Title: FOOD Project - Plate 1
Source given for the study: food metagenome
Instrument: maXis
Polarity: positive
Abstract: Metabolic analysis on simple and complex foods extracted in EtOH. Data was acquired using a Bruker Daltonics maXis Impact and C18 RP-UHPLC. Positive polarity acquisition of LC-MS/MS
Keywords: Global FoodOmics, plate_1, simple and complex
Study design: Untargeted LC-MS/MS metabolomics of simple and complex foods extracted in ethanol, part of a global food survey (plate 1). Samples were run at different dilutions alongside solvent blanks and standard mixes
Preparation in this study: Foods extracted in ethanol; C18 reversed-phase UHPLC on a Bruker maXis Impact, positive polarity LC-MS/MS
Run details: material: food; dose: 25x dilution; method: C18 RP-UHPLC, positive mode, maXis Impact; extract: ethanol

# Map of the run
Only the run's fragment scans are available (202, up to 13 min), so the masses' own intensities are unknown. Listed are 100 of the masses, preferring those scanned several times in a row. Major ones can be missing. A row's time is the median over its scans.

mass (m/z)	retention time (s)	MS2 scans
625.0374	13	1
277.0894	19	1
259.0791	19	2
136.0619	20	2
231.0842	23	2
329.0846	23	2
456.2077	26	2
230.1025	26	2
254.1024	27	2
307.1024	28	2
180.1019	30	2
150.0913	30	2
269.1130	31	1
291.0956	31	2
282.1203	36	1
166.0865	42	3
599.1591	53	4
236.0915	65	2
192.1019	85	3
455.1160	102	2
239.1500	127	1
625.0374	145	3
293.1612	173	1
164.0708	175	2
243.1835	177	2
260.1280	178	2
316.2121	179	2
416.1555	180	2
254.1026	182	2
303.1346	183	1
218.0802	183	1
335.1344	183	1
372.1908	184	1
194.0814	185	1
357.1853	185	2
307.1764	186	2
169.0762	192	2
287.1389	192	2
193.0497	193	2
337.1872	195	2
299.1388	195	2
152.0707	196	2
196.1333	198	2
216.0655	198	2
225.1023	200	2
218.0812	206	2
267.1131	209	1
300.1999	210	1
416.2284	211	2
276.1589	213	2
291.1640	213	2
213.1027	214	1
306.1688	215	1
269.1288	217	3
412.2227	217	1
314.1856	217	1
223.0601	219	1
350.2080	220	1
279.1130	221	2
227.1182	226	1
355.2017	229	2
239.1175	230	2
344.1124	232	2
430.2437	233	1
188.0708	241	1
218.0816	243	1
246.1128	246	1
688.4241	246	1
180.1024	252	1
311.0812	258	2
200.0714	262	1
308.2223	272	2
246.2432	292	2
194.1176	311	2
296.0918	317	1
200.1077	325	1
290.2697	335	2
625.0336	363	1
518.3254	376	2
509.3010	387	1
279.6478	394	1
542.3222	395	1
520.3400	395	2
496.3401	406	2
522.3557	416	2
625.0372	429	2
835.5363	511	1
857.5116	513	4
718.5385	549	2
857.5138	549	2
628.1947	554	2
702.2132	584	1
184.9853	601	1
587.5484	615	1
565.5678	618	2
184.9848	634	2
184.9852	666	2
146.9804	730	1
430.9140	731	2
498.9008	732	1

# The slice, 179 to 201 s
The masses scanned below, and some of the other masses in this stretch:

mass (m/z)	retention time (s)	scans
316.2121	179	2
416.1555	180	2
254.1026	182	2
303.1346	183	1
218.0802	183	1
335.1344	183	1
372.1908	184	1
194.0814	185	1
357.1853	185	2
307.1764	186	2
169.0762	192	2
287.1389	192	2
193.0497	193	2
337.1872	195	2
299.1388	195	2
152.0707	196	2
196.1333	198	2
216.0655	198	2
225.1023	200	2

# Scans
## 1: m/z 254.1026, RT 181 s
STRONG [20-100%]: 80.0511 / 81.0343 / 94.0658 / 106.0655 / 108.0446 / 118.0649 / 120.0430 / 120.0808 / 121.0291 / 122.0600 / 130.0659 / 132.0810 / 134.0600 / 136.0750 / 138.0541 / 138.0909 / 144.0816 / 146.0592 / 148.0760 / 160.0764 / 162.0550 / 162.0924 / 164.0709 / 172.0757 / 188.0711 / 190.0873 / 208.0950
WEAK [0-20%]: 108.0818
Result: Tentatively O=Cc1ccc2n1CC1(CC(O)C(CO)O1)OC2 or a related isomer (C12H15NO5, [M+H]+). Confidence 0.50.
Peak assignments: 81.0343: C5H5O+ (C7H11NO4 lost) | 94.0658: C6H8N+ (C6H8O5 lost) | 106.0655: C7H8N+ (C5H8O5 lost) | 108.0446: C6H6NO+ (C6H10O4 lost) | 108.0818: C7H10N+ (C5H6O5 lost) | 118.0649: C8H8N+ (C4H8O5 lost) | 120.0808: C8H10N+ (C4H6O5 lost) | 121.0291: C7H5O2+ (C5H11NO3 lost) | 122.0600: C7H8NO+ (C5H8O4 lost) | 130.0659: C9H8N+ (C3H8O5 lost) | 132.0810: C9H10N+ (C3H6O5 lost) | 134.0600: C8H8NO+ (C4H8O4 lost) | 136.0750: C8H10NO+ (C4H6O4 lost) | 138.0909: C8H12NO+ (C4H4O4 lost) | 144.0816: C10H10N+ (C2H6O5 lost) | 148.0760: C9H10NO+ (C3H6O4 lost) | 160.0764: C10H10NO+ (C2H6O4 lost) | 162.0550: C9H8NO2+ (C3H8O3 lost) | 162.0924: C10H12NO+ (C2H4O4 lost) | 164.0709: C9H10NO2+ (C3H6O3 lost) | 172.0757: C11H10NO+ | 188.0711: C11H10NO2+ | 190.0873: C11H12NO2+ (CH2O2 + H2O lost)
Chance of each structure for C12H15NO5 [M+H]+: 15% O=Cc1ccc2n1CC1(CC(O)C(CO)O1)OC2 | 11% O=Cc1ccc2n1CC1(CC(O)C(O)CO1)OC2 | 6% O=Cc1ccc2n1CC1(CC2)OC(O)C(CO)O1 | 68% something else

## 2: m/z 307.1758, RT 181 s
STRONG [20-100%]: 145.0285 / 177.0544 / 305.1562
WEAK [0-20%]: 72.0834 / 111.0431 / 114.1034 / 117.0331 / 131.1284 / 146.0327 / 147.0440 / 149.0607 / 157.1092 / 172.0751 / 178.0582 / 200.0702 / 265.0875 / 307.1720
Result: Tentatively Feruloyl agmatine, COc1cc(C=CC(=O)NCCCCNC(=N)N)ccc1O or a related isomer (C15H22N4O3, [M+H]+). Confidence 0.69. Class: Cinnamic acids and derivatives.
Peak assignments: 114.1034: C5H12N3+ (C10H11NO3 lost) | 117.0331: C8H5O+ (C7H18N4O2 lost) | 131.1284: C5H15N4+ (C10H8O3 lost) | 145.0285: C9H5O2+ (C6H18N4O lost) | 147.0440: C9H7O2+ (C6H16N4O lost) | 149.0607: C9H9O2+ (C6H14N4O lost) | 157.1092: C6H13N4O+ (C9H10O2 lost) | 172.0751: C11H10NO+ (C4H13N3O2 lost) | 177.0544: C10H9O3+ (C5H14N4 lost) | 200.0702: C12H10NO2+
Chance of each structure for C15H22N4O3 [M+H]+: 47% Feruloyl agmatine, COc1cc(C=CC(=O)NCCCCNC(=N)N)ccc1O | 3% COc1cc(C=CC(=O)NC(N)=NCCCCN)ccc1O | 50% something else

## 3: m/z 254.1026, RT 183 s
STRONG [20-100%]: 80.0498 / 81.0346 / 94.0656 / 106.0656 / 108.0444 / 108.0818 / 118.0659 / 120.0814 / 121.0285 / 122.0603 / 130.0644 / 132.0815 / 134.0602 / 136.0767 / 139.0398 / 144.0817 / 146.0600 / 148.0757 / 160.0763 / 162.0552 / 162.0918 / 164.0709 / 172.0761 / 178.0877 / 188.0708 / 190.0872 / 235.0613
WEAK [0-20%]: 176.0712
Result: Tentatively O=Cc1ccc2n1CC1(CC(O)C(CO)O1)OC2 or a related isomer (C12H15NO5, [M+H]+). Confidence 0.50.
Peak assignments: 80.0498: C5H6N+ (C7H10O5 lost) | 81.0346: C5H5O+ (C7H11NO4 lost) | 94.0656: C6H8N+ (C6H8O5 lost) | 106.0656: C7H8N+ (C5H8O5 lost) | 108.0444: C6H6NO+ (C6H10O4 lost) | 108.0818: C7H10N+ (C5H6O5 lost) | 118.0659: C8H8N+ (C4H8O5 lost) | 120.0814: C8H10N+ (C4H6O5 lost) | 121.0285: C7H5O2+ (C5H11NO3 lost) | 122.0603: C7H8NO+ (C5H8O4 lost) | 130.0644: C9H8N+ (C3H8O5 lost) | 132.0815: C9H10N+ (C3H6O5 lost) | 134.0602: C8H8NO+ (C4H8O4 lost) | 136.0767: C8H10NO+ (C4H6O4 lost) | 139.0398: C7H7O3+ (C5H9NO2 lost) | 144.0817: C10H10N+ (C2H6O5 lost) | 146.0600: C9H8NO+ (C3H8O4 lost) | 148.0757: C9H10NO+ (C3H6O4 lost) | 160.0763: C10H10NO+ (C2H6O4 lost) | 162.0552: C9H8NO2+ (C3H8O3 lost) | 162.0918: C10H12NO+ (C2H4O4 lost) | 164.0709: C9H10NO2+ (C3H6O3 lost) | 172.0761: C11H10NO+ | 176.0712: C10H10NO2+ (C2H6O3 lost) | 188.0708: C11H10NO2+ | 190.0872: C11H12NO2+ (CH2O2 + H2O lost)
Chance of each structure for C12H15NO5 [M+H]+: 15% O=Cc1ccc2n1CC1(CC(O)C(CO)O1)OC2 | 11% O=Cc1ccc2n1CC1(CC(O)C(O)CO1)OC2 | 6% O=Cc1ccc2n1CC1(CC2)OC(O)C(CO)O1 | 68% something else

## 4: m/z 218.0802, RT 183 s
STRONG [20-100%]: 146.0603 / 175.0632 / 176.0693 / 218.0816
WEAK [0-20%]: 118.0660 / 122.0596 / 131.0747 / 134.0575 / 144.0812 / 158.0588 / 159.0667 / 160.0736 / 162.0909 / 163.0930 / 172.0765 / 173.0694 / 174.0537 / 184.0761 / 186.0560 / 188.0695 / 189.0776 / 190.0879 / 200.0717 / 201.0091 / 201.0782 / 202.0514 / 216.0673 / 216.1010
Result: The ion is C12H12NO3+. A better scan would help confirm this.

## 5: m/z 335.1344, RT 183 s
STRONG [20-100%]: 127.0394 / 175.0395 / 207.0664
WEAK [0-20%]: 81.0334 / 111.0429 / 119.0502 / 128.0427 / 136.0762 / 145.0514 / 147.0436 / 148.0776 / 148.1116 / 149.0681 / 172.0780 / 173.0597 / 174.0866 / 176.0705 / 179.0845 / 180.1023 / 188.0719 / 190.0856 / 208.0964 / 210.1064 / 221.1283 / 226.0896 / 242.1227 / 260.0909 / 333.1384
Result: By mass alone: 148.1116 C10H14N+, 136.0762 C8H10NO+, 127.0394 C6H7O3+.

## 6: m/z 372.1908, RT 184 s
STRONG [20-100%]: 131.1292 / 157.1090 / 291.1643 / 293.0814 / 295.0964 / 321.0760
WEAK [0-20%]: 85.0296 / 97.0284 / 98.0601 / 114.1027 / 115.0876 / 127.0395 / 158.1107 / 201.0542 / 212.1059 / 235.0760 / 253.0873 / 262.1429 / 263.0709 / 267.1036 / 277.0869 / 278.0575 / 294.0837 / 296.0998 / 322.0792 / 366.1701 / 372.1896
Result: By mass alone: 131.1292 C5H15N4+, 115.0876 C5H11N2O+, 114.1027 C5H12N3+.

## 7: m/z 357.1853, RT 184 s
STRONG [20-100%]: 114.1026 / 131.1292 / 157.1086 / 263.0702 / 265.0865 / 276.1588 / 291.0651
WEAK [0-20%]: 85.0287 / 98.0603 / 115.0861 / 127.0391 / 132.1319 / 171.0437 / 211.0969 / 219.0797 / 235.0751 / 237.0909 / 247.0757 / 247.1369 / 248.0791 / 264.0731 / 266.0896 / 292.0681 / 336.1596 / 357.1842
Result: By mass alone: 157.1086 C6H13N4O+, 131.1292 C5H15N4+, 115.0861 C5H11N2O+, 114.1026 C5H12N3+, 98.0603 C5H8NO+.

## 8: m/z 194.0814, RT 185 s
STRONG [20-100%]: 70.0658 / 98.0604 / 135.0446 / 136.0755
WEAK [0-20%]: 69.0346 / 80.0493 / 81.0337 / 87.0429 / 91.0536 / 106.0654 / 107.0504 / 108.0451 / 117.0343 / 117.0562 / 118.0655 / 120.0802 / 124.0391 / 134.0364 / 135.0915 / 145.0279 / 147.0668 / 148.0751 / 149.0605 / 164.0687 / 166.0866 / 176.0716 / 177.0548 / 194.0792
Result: The ion is C10H12NO3+. Confidence 0.99.
Peak assignments: 70.0658: C4H8N+ (C6H4O3 lost) | 80.0493: C5H6N+ (C5H6O3 lost) | 81.0337: C5H5O+ (C5H7NO2 lost) | 91.0536: C7H7+ (C3H5NO3 lost) | 98.0604: C5H8NO+ (C5H4O2 lost) | 106.0654: C7H8N+ (C3H4O3 lost) | 108.0451: C6H6NO+ (C4H6O2 lost) | 117.0343: C8H5O+ (C2H7NO2 lost) | 118.0655: C8H8N+ (C2H4O3 lost) | 120.0802: C8H10N+ (C2H2O3 lost) | 124.0391: C6H6NO2+ (C4H6O lost) | 135.0446: C8H7O2+ (C2H5NO lost) | 136.0755: C8H10NO+ (C2H2O2 lost) | 145.0279: C9H5O2+ | 148.0751: C9H10NO+ (CH2O2 lost) | 149.0605: C9H9O2+ (CH3NO lost) | 166.0866: C9H12NO2+ (CO lost) | 176.0716: C10H10NO2+ (H2O lost) | 177.0548: C10H9O3+ (NH3 lost) | 194.0792: C10H12NO3+ (precursor)

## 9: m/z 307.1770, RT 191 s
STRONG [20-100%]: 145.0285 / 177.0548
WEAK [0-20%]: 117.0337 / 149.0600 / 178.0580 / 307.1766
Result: Putatively Feruloyl agmatine (C15H22N4O3, [M+H]+): COc1cc(C=CC(=O)NCCCCN=C(N)N)ccc1O Isomers are not excluded. Class: Cinnamic acids and derivatives.
Peak assignments: 117.0337: C8H5O+ (C7H18N4O2 lost) | 145.0285: C9H5O2+ (C6H18N4O lost) | 149.0600: C9H9O2+ (*C=Cc1ccc(O)c(OC)c1) | 177.0548: C10H9O3+ feruloyl acylium | 307.1766: C15H23N4O3+ (precursor)

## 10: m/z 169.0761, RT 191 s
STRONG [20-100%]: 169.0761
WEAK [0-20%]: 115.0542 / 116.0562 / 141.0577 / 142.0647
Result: The ion is C11H9N2+. Confidence 1.00. Class: Indoles and derivatives.
Peak assignments: 115.0542: C9H7+ (C2H2N2 lost) | 142.0647: C10H8N+ (HCN lost) | 169.0761: C11H9N2+ (precursor)

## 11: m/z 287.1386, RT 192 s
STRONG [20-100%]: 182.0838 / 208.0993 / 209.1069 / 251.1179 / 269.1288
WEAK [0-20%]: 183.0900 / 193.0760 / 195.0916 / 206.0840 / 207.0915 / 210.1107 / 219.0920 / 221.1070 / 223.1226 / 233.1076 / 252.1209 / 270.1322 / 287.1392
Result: C16H19N2O3+; most likely C16H18N2O3 as [M+H]+. No structure assigned. Confidence 1.00. Class: Harmala alkaloids.
Peak assignments: 182.0838: C12H10N2+• | 193.0760: C13H9N2+ | 195.0916: C13H11N2+ (C3H8O3 lost) | 206.0840: C14H10N2+• | 207.0915: C14H11N2+ | 208.0993: C14H12N2+• | 209.1069: C14H13N2+ (C2H6O3 lost) | 219.0920: C15H11N2+ | 221.1070: C15H13N2+ | 223.1226: C15H15N2+ (CH2O2 + H2O lost) | 233.1076: C16H13N2+ (3 H2O lost) | 251.1179: C16H15N2O+ (2 H2O lost) | 269.1288: C16H17N2O2+ (H2O lost) | 287.1392: C16H19N2O3+ (precursor)
Chance of each structure for C16H18N2O3 [M+H]+: 7% 5-(9H-pyrido[3,4-b]indol-1-yl)pentane-1,2,5-triol, OCC(O)CCC(O)c1nccc2c1[nH]c1ccccc12 (in silico) | 5% CC(C(O)CO)C(O)c1nccc2c1[nH]c1ccccc12 (in silico) | 3% OCC(O)C(O)CCc1nccc2c1[nH]c1ccccc12 (in silico) | 85% something else

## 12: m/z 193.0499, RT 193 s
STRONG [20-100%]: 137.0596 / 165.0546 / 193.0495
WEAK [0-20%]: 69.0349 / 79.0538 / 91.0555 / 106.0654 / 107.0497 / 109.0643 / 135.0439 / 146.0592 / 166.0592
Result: The ion is C10H9O4+. Confidence 1.00.
Peak assignments: 79.0538: C6H7+ (C4H2O4 lost) | 107.0497: C7H7O+ (C3H2O3 lost) | 109.0643: C7H9O+ (C3O3 lost) | 135.0439: C8H7O2+ (C2H2O2 lost) | 137.0596: C8H9O2+ (C2O2 lost) | 165.0546: C9H9O3+ (CO lost) | 193.0495: C10H9O4+ (precursor)
Chance of each structure for C10H8O4 [M+H]+: 10% CC1=C(O)c2occ(C)c2C(=O)C1=O (in silico) | 90% something else

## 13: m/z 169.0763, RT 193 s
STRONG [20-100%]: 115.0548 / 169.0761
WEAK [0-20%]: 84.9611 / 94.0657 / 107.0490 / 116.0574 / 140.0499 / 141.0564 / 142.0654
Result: [M+H]+ of C11H8N2; best candidate, uncertain: Norharman, c1ccc2c(c1)[nH]c1cnccc12. Confidence 0.57. Class: Indoles and derivatives.
Peak assignments: 115.0548: C9H7+ (C2H2N2 lost) | 140.0499: C10H6N+ (CH3N lost) | 142.0654: C10H8N+ (HCN lost) | 169.0761: C11H9N2+ (precursor)
Chance of each structure for C11H8N2 [M+H]+: 57% Norharman, c1ccc2c(c1)[nH]c1cnccc12 | 5% 5-Carboline, c1ccc2c(c1)[nH]c1ccncc12 | 38% something else

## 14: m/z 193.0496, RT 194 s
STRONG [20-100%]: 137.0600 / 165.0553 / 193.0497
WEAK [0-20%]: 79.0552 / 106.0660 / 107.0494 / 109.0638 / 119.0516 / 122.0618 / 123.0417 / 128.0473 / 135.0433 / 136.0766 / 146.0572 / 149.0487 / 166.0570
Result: Ion formula probably C10H9O4+. This spectrum alone may not be enough to confirm it. Confidence 0.84.
Peak assignments: 79.0552: C6H7+ (C4H2O4 lost) | 107.0494: C7H7O+ (C3H2O3 lost) | 135.0433: C8H7O2+ (C2H2O2 lost) | 137.0600: C8H9O2+ (C2O2 lost) | 165.0553: C9H9O3+ (CO lost) | 193.0497: C10H9O4+ (precursor)

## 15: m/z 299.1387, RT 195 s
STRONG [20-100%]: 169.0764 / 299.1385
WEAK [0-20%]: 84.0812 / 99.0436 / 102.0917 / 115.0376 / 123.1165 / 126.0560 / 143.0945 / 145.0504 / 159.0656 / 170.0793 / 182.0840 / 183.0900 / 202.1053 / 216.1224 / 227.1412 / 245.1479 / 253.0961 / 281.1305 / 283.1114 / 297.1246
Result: Candidate ion formulas, none certain: C17H19N2O3+, score 0.84. If right, neutral C17H18N2O3, [M+H]+. If C17H19N2O3+: assigned ions: 253.0961 C15H13N2O2+, 169.0764 C11H9N2+, 126.0560 C6H8NO2+, 123.1165 C9H15+, 102.0917 C5H12NO+, 99.0436 C5H7O2+, 84.0812 C5H10N+.

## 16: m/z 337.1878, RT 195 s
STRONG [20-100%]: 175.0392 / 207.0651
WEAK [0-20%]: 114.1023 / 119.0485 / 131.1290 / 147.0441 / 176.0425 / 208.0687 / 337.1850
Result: [M+H]+ of C16H24N4O4; best candidate, uncertain: Sinapoylagmatine, COc1cc(C=CC(=O)NCCCCN=C(N)N)cc(OC)c1O. Confidence 0.66. Class: Cinnamic acids and derivatives.
Peak assignments: 114.1023: C5H12N3+ | 119.0485: C8H7O+ | 131.1290: C5H15N4+ | 147.0441: C9H7O2+ (C7H18N4O2 lost) | 175.0392: C10H7O3+ (C6H18N4O lost) | 207.0651: C11H11O4+ (C5H14N4 lost) | 337.1850: C16H25N4O4+ (precursor)
Chance of each structure for C16H24N4O4 [M+H]+: 66% Sinapoylagmatine, COc1cc(C=CC(=O)NCCCCN=C(N)N)cc(OC)c1O | 34% something else

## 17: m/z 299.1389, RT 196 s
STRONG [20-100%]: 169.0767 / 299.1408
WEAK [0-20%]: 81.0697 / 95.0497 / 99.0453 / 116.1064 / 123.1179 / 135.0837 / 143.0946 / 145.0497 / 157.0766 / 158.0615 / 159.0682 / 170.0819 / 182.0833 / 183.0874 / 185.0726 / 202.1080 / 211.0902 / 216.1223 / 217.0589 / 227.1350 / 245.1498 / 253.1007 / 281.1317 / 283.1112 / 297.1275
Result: Candidate ion formulas, none certain: C17H19N2O3+, score 0.87. If right, neutral C17H18N2O3, [M+H]+. If C17H19N2O3+: fragment formulas: 169.0767 C11H9N2+, 157.0766 C10H9N2+, 123.1179 C9H15+, 95.0497 C6H7O+, 81.0697 C6H9+.

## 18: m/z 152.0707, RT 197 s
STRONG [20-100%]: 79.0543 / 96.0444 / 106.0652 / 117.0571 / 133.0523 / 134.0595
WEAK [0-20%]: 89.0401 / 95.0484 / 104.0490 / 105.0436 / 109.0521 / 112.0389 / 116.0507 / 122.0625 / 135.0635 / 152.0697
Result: C8H10NO2+; most likely C8H9NO2 as [M+H]+. No structure assigned. Confidence 0.96.
Peak assignments: 79.0543: C6H7+ (C2H3NO2 lost) | 95.0484: C6H7O+ (C2H3NO lost) | 96.0444: C5H6NO+ (C3H4O lost) | 104.0490: C7H6N+ (CH4O2 lost) | 106.0652: C7H8N+ (CH2O2 lost) | 112.0389: C5H6NO2+ (C3H4 lost) | 117.0571: C8H7N+• | 133.0523: C8H7NO+• | 134.0595: C8H8NO+ (H2O lost) | 152.0697: C8H10NO2+ (precursor)
Chance of each structure for C8H9NO2 [M+H]+: 8% 2-(3-hydroxyprop-1-enyl)pyridin-3-ol, OCC=Cc1ncccc1O | 4% 1-(3-hydroxy-2-pyridinyl)propan-1-one, CCC(=O)c1ncccc1O | 4% 6-(3-hydroxyprop-1-enyl)pyridin-3-ol, OCC=Cc1ccc(O)cn1 | 84% something else

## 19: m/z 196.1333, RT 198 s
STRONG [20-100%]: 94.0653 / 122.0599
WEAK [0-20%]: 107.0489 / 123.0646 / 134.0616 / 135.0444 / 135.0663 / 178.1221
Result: The ion is C11H18NO2+. Confidence 1.00.
Peak assignments: 94.0653: C6H8N+ (C5H10O2 lost) | 107.0489: C7H7O+ (C4H11NO lost) | 122.0599: C7H8NO+ (C4H10O lost) | 178.1221: C11H16NO+ (H2O lost)

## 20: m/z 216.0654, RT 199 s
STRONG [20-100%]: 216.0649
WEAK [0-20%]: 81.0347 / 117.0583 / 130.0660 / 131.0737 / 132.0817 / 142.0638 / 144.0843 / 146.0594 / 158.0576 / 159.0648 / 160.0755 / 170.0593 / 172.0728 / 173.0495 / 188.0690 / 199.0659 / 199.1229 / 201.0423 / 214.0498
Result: Losses from the precursor: CH2O2 to 170.0593, C2H2O3 to 142.0638, C3H2O3 to 130.0660. By mass alone: 132.0817 C9H10N+, 130.0660 C9H8N+. Often a marker: 130.0660 (indole methylene); isomers are possible.

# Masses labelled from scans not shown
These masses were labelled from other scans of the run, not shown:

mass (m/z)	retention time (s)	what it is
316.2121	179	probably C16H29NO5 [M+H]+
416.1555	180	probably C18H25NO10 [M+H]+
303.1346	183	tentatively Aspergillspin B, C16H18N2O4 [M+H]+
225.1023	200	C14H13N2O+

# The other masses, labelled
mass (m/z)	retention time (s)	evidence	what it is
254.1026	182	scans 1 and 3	tentatively O=Cc1ccc2n1CC1(CC(O)C(CO)O1)OC2 or an isomer, C12H15NO5 [M+H]+
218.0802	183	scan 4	probably C12H12NO3+
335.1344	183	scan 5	unassigned
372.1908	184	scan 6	unassigned
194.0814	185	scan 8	C10H12NO3+
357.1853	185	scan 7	unassigned
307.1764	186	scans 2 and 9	putatively Feruloyl agmatine, C15H22N4O3 [M+H]+
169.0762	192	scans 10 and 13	tentatively Norharman, C11H8N2 [M+H]+
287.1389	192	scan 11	probably C16H18N2O3 [M+H]+
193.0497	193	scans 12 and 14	C10H9O4+
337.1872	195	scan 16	tentatively Sinapoylagmatine, C16H24N4O4 [M+H]+
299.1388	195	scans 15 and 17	unassigned
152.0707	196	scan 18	probably C8H9NO2 [M+H]+
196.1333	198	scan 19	C11H18NO2+
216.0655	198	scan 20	unassigned